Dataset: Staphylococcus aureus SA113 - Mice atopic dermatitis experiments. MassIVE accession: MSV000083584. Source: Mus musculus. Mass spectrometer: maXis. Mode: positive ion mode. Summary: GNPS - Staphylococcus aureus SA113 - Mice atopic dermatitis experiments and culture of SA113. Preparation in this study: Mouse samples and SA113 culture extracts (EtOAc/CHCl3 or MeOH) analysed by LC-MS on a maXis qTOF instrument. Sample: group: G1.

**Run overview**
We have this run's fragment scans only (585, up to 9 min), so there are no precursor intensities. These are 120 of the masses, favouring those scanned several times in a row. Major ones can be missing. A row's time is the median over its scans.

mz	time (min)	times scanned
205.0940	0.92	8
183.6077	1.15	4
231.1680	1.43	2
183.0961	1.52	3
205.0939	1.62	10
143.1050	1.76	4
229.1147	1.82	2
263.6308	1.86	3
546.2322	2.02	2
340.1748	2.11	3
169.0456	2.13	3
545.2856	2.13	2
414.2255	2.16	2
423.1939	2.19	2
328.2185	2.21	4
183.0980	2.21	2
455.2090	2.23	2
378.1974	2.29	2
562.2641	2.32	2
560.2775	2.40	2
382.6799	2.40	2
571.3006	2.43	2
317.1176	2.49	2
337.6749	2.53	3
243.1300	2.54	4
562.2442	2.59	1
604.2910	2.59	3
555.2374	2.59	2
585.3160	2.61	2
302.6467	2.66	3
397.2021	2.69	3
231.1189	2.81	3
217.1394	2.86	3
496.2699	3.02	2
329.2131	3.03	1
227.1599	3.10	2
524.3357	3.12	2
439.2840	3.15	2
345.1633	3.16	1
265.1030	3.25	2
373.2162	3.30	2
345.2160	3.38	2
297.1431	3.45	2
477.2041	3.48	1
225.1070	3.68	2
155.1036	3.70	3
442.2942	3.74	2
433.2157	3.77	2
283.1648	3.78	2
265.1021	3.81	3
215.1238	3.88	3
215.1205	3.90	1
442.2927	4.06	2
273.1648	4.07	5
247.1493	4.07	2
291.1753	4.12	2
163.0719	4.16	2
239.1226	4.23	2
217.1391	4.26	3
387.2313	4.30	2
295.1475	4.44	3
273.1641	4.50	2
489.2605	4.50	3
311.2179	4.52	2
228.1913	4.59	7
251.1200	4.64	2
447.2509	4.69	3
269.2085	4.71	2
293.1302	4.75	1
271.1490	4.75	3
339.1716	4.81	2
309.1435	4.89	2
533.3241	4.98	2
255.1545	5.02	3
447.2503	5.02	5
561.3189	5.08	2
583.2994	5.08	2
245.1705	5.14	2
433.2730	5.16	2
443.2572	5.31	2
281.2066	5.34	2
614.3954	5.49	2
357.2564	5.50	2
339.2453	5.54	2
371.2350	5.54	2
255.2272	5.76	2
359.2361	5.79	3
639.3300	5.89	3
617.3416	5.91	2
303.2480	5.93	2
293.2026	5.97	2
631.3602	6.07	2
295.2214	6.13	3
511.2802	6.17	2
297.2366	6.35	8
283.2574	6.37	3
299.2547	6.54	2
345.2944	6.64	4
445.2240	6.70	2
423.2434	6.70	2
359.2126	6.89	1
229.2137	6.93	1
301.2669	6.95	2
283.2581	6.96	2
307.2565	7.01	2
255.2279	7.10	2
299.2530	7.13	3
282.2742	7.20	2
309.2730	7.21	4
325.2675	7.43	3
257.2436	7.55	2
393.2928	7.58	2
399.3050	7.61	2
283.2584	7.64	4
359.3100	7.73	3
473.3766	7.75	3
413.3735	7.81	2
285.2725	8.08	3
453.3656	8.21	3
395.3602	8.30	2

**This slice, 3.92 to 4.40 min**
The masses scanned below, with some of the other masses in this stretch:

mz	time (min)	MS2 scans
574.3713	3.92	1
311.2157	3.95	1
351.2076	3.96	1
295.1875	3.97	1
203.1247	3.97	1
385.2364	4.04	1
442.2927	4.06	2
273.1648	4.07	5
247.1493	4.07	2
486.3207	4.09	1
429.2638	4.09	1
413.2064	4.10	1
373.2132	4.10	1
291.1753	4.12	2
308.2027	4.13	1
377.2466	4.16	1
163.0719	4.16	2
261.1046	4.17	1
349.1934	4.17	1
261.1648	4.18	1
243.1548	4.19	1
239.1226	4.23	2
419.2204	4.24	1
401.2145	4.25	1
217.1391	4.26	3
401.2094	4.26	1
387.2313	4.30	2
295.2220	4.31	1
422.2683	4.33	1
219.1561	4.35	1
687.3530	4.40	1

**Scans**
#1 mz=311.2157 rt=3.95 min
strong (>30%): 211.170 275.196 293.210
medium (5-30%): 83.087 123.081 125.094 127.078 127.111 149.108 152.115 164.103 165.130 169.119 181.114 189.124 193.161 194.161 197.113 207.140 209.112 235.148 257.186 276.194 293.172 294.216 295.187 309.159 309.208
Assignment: Mass differences fit H2O to 293.210, 2 H2O to 275.196. By mass alone: 83.087 C6H11+. No confident formula. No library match.

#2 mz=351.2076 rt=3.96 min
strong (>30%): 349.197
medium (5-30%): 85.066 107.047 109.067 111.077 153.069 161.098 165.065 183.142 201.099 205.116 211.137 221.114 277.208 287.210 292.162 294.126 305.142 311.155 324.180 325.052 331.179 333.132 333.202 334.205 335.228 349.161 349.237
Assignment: Mass differences fit H2O to 333.202. By mass alone: 85.066 C5H9O+. Candidate ion formulas, none certain: C19H31N2O2S+ 0.25. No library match.

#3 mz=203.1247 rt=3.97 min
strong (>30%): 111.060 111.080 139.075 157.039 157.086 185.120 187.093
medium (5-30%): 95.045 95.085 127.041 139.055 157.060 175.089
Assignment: Ion C10H19O4+, likely [M+H]+ of C10H18O4; structure open. This scan alone may not settle the call.
Peak assignments: 95.085 C7H11+; 111.080 C7H11O+ (C3H8O3 lost); 139.075 C8H11O2+; 157.086 C8H13O3+ (C2H6O lost)

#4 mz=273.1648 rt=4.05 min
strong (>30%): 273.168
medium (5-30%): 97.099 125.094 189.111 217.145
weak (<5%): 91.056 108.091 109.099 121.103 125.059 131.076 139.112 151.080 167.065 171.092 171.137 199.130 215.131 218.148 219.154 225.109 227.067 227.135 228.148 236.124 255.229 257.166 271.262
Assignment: Tentative composition C14H25O5+. Another ion of the same compound would help confirm this.

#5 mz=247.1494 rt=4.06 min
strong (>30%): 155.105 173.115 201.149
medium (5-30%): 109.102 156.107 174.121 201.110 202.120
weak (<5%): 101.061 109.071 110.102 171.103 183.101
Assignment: Mass differences fit C2H6O to 201.110. By mass alone: 109.102 C8H13+. No confident formula. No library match.

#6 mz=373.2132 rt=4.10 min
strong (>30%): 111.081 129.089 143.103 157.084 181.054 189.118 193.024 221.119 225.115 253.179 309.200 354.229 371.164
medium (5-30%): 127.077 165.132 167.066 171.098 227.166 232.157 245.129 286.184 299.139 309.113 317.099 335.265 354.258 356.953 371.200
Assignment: Mass differences fit CH2O2 + H2O to 309.200. By mass alone: 127.077 C7H11O2+. No confident formula. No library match.

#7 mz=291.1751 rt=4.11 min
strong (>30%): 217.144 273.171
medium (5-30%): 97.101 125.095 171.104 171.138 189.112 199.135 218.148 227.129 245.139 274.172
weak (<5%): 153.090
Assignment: Ion C14H27O6+, likely [M+H]+ of C14H26O6; structure open.
Peak assignments: 97.101 C7H13+; 125.095 C8H13O+; 153.090 C9H13O2+; 171.138 C10H19O2+; 189.112 C9H17O4+; 199.135 C11H19O3+ (C3H8O3 lost); 217.144 C11H21O4+ (C3H6O2 lost); 227.129 C12H19O4+; 245.139 C12H21O5+ (C2H6O lost); 273.171 C14H25O5+ (H2O lost)
Possible structures for C14H26O6 [M+H]+ (probability): 9-O-(2,3-dihydroxypropyl) 1-O-ethyl nonanedioate, CCOC(=O)CCCCCCCC(=O)OCC(O)CO (in silico) (0.15); not listed (0.85)

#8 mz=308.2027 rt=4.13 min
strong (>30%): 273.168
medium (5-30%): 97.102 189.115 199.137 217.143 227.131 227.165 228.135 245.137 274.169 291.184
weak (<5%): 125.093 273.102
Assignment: Appears at about the same time as scan 7, and the two masses fit one molecule, C14H26O6, as [M+H]+ there and [M+NH4]+ here. From this scan alone: Mass differences fit H2O + NH3 to 273.168, C3H9NO2 to 217.143. By mass alone: 97.102 C7H13+. Candidate ion formulas, none certain: C14H30NO6+ 0.13. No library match.

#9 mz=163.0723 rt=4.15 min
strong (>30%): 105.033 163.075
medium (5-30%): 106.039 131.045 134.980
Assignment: Ion formula C10H11O2+; adduct and structure open.
Peak assignments: 105.033 C7H5O+ (C3H6O lost); 163.075 precursor
Possible structures for C10H10O2 [M+H]+ (probability): 3-methoxy-1-phenylprop-2-en-1-one, COC=CC(=O)c1ccccc1 (0.12); Benzoylacetone, CC(=O)CC(=O)c1ccccc1 (0.05); not listed (0.83)

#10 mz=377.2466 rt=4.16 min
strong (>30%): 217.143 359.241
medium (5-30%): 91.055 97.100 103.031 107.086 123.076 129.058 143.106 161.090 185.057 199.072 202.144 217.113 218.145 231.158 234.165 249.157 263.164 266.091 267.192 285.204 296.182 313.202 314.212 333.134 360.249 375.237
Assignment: Mass differences fit H2O to 359.241. By mass alone: 107.086 C8H11+, 97.100 C7H13+, 91.055 C7H7+. No confident formula. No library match.

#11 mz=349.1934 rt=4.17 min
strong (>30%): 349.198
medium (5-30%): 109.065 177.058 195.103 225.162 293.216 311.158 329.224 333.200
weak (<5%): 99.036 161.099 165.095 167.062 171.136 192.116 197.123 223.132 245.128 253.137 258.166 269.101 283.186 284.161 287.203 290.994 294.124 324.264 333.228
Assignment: Tentative composition C15H29N2O7+. This spectrum alone may not be enough to confirm it.

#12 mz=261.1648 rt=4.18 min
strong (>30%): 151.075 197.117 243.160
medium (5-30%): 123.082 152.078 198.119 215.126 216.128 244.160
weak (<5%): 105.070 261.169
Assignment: Mass differences fit C2H6O to 215.126. No confident formula. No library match.

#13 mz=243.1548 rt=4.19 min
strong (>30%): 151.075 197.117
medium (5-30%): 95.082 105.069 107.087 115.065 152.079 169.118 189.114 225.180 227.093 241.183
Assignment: Tentative composition C11H24NaO4+.

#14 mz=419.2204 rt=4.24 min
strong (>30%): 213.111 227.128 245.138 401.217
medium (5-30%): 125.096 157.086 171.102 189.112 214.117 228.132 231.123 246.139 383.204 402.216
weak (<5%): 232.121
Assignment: Tentative composition C20H35O9+.
Peak assignments: 125.096 C8H13O+; 157.086 C8H13O3+; 171.102 C9H15O3+; 189.112 C9H17O4+; 213.111 C11H17O4+; 227.128 C12H19O4+; 231.123 C11H19O5+; 245.138 C12H21O5+; 383.204 C20H31O7+ (2 H2O lost); 401.217 C20H33O8+ (H2O lost)

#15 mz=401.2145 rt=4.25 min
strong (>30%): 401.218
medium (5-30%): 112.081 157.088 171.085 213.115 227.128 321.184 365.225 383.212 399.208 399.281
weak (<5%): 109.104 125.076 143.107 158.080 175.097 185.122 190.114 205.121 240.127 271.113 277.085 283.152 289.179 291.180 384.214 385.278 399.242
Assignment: Ion formula C20H33O8+; adduct and structure open. Another ion of the same compound would help confirm this.

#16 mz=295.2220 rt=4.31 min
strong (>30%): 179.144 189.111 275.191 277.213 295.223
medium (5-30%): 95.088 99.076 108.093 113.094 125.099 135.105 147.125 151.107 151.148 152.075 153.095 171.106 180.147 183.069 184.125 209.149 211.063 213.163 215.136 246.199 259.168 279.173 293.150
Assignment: Mass differences fit H2O to 277.213. By mass alone: 147.125 C5H15N4O+. No confident formula. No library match.

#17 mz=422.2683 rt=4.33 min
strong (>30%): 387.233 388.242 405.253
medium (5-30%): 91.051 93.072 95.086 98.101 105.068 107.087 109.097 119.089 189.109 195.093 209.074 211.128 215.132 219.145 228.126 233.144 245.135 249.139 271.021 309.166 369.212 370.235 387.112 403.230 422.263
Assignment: Mass differences fit H2O + NH3 to 387.233. By mass alone: 107.087 C8H11+. No confident formula. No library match.

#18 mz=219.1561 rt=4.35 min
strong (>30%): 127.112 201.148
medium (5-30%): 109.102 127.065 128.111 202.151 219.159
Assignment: Likely the lipid MG 8:0 (C11H22O4, [M+H]+). This scan alone may not settle the call.
Peak assignments: 109.102 C8H13+; 127.112 C8H15O+ (C3H8O3 lost); 201.148 C11H21O3+ (H2O lost); 219.159 precursor

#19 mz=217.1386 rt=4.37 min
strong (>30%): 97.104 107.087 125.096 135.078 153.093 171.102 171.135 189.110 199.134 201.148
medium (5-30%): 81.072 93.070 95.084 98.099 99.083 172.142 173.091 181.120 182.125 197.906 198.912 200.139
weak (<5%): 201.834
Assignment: Mass differences fit C2H4 to 189.110, 2 H2O to 181.120, CH2O2 to 171.135. No confident formula. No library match.

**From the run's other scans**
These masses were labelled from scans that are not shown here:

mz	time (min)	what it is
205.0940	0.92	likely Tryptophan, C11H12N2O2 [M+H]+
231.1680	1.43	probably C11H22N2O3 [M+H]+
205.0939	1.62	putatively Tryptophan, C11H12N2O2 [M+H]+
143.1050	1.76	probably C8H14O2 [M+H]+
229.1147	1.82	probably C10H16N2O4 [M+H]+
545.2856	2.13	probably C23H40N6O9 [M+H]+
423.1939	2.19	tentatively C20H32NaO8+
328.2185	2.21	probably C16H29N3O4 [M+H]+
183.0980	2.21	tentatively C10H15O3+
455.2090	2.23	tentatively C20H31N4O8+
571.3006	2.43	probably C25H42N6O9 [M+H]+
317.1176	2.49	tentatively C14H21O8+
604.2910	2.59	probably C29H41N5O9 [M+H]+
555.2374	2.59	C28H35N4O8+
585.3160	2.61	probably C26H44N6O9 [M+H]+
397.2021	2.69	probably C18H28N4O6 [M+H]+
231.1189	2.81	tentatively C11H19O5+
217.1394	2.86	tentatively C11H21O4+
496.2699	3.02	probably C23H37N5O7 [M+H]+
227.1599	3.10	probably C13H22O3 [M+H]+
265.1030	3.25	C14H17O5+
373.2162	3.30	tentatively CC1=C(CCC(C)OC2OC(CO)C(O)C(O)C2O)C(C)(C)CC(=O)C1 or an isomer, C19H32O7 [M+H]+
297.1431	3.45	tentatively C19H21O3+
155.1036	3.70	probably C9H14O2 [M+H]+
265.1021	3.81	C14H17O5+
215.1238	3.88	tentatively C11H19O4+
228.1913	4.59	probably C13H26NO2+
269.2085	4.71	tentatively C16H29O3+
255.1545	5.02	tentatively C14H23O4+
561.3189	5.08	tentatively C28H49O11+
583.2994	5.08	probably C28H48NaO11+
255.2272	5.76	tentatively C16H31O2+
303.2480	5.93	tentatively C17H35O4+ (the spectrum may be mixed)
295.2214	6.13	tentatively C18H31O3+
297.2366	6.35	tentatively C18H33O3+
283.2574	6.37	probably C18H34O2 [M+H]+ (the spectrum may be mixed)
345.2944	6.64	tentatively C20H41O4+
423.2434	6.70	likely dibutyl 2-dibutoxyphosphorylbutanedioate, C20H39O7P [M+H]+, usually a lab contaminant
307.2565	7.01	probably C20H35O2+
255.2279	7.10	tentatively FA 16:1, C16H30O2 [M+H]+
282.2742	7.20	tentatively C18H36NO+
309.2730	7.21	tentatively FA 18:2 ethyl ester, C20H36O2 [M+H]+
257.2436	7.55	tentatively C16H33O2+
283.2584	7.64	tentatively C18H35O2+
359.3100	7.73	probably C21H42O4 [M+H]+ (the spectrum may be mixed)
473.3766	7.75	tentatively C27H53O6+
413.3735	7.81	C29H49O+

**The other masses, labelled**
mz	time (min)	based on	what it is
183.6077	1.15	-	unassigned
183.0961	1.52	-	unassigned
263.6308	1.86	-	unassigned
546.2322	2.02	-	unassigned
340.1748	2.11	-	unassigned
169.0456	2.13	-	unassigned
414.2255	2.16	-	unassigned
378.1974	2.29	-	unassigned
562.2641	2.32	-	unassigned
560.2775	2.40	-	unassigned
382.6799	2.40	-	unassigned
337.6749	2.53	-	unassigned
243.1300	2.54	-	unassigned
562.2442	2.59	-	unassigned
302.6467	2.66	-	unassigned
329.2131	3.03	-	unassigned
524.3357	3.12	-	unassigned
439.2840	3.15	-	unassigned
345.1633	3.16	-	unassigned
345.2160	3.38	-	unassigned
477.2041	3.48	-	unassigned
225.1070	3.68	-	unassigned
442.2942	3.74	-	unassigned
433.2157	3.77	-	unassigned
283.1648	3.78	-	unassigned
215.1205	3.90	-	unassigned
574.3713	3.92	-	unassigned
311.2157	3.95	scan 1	unassigned
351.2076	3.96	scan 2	unassigned
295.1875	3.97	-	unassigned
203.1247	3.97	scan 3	probably C10H18O4 [M+H]+
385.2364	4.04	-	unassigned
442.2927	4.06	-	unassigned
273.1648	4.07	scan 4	tentatively C14H25O5+
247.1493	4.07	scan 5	unassigned
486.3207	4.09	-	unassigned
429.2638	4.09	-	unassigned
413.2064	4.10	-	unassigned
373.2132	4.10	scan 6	unassigned
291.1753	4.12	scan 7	probably C14H26O6 [M+H]+
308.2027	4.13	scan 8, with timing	probably [M+NH4]+ of the molecule that gives 291.1753 (C14H26O6)
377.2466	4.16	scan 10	unassigned
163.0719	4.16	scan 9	C10H11O2+
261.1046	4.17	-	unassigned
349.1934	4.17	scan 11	tentatively C15H29N2O7+
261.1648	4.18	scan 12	unassigned
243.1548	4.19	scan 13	tentatively C11H24NaO4+
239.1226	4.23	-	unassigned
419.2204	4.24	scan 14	tentatively C20H35O9+
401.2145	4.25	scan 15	probably C20H33O8+
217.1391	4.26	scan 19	unassigned
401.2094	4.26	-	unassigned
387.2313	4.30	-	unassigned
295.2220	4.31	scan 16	unassigned
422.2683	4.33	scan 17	unassigned
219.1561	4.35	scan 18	likely MG 8:0, C11H22O4 [M+H]+
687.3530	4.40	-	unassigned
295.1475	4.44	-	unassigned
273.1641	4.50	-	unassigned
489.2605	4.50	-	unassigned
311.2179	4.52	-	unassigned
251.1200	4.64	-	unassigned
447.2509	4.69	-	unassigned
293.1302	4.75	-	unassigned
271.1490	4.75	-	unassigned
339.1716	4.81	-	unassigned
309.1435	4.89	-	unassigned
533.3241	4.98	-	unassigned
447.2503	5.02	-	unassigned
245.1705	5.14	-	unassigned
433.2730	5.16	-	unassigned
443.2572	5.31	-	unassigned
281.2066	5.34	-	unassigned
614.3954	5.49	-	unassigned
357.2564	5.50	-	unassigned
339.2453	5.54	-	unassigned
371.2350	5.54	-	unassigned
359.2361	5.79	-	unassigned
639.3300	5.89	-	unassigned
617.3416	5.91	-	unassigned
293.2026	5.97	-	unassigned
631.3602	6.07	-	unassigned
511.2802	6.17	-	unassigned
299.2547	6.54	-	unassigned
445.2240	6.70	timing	probably [M+Na]+ of the molecule that gives 423.2434 (likely dibutyl 2-dibutoxyphosphorylbutanedioate), usually a lab contaminant
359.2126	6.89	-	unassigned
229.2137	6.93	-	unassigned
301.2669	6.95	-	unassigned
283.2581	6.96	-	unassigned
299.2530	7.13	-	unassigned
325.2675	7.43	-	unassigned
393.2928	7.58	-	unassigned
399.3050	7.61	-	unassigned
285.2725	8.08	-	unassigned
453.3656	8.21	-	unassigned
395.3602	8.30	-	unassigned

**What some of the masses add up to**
- At 4.12 min, 2 masses probably come from one molecule, C14H26O6: 291.1753 [M+H]+ and 308.2027 [M+NH4]+.
- At 6.70 min, 2 masses probably come from one molecule, likely dibutyl 2-dibutoxyphosphorylbutanedioate (C20H39O7P), usually a lab contaminant: 423.2434 [M+H]+ and 445.2240 [M+Na]+.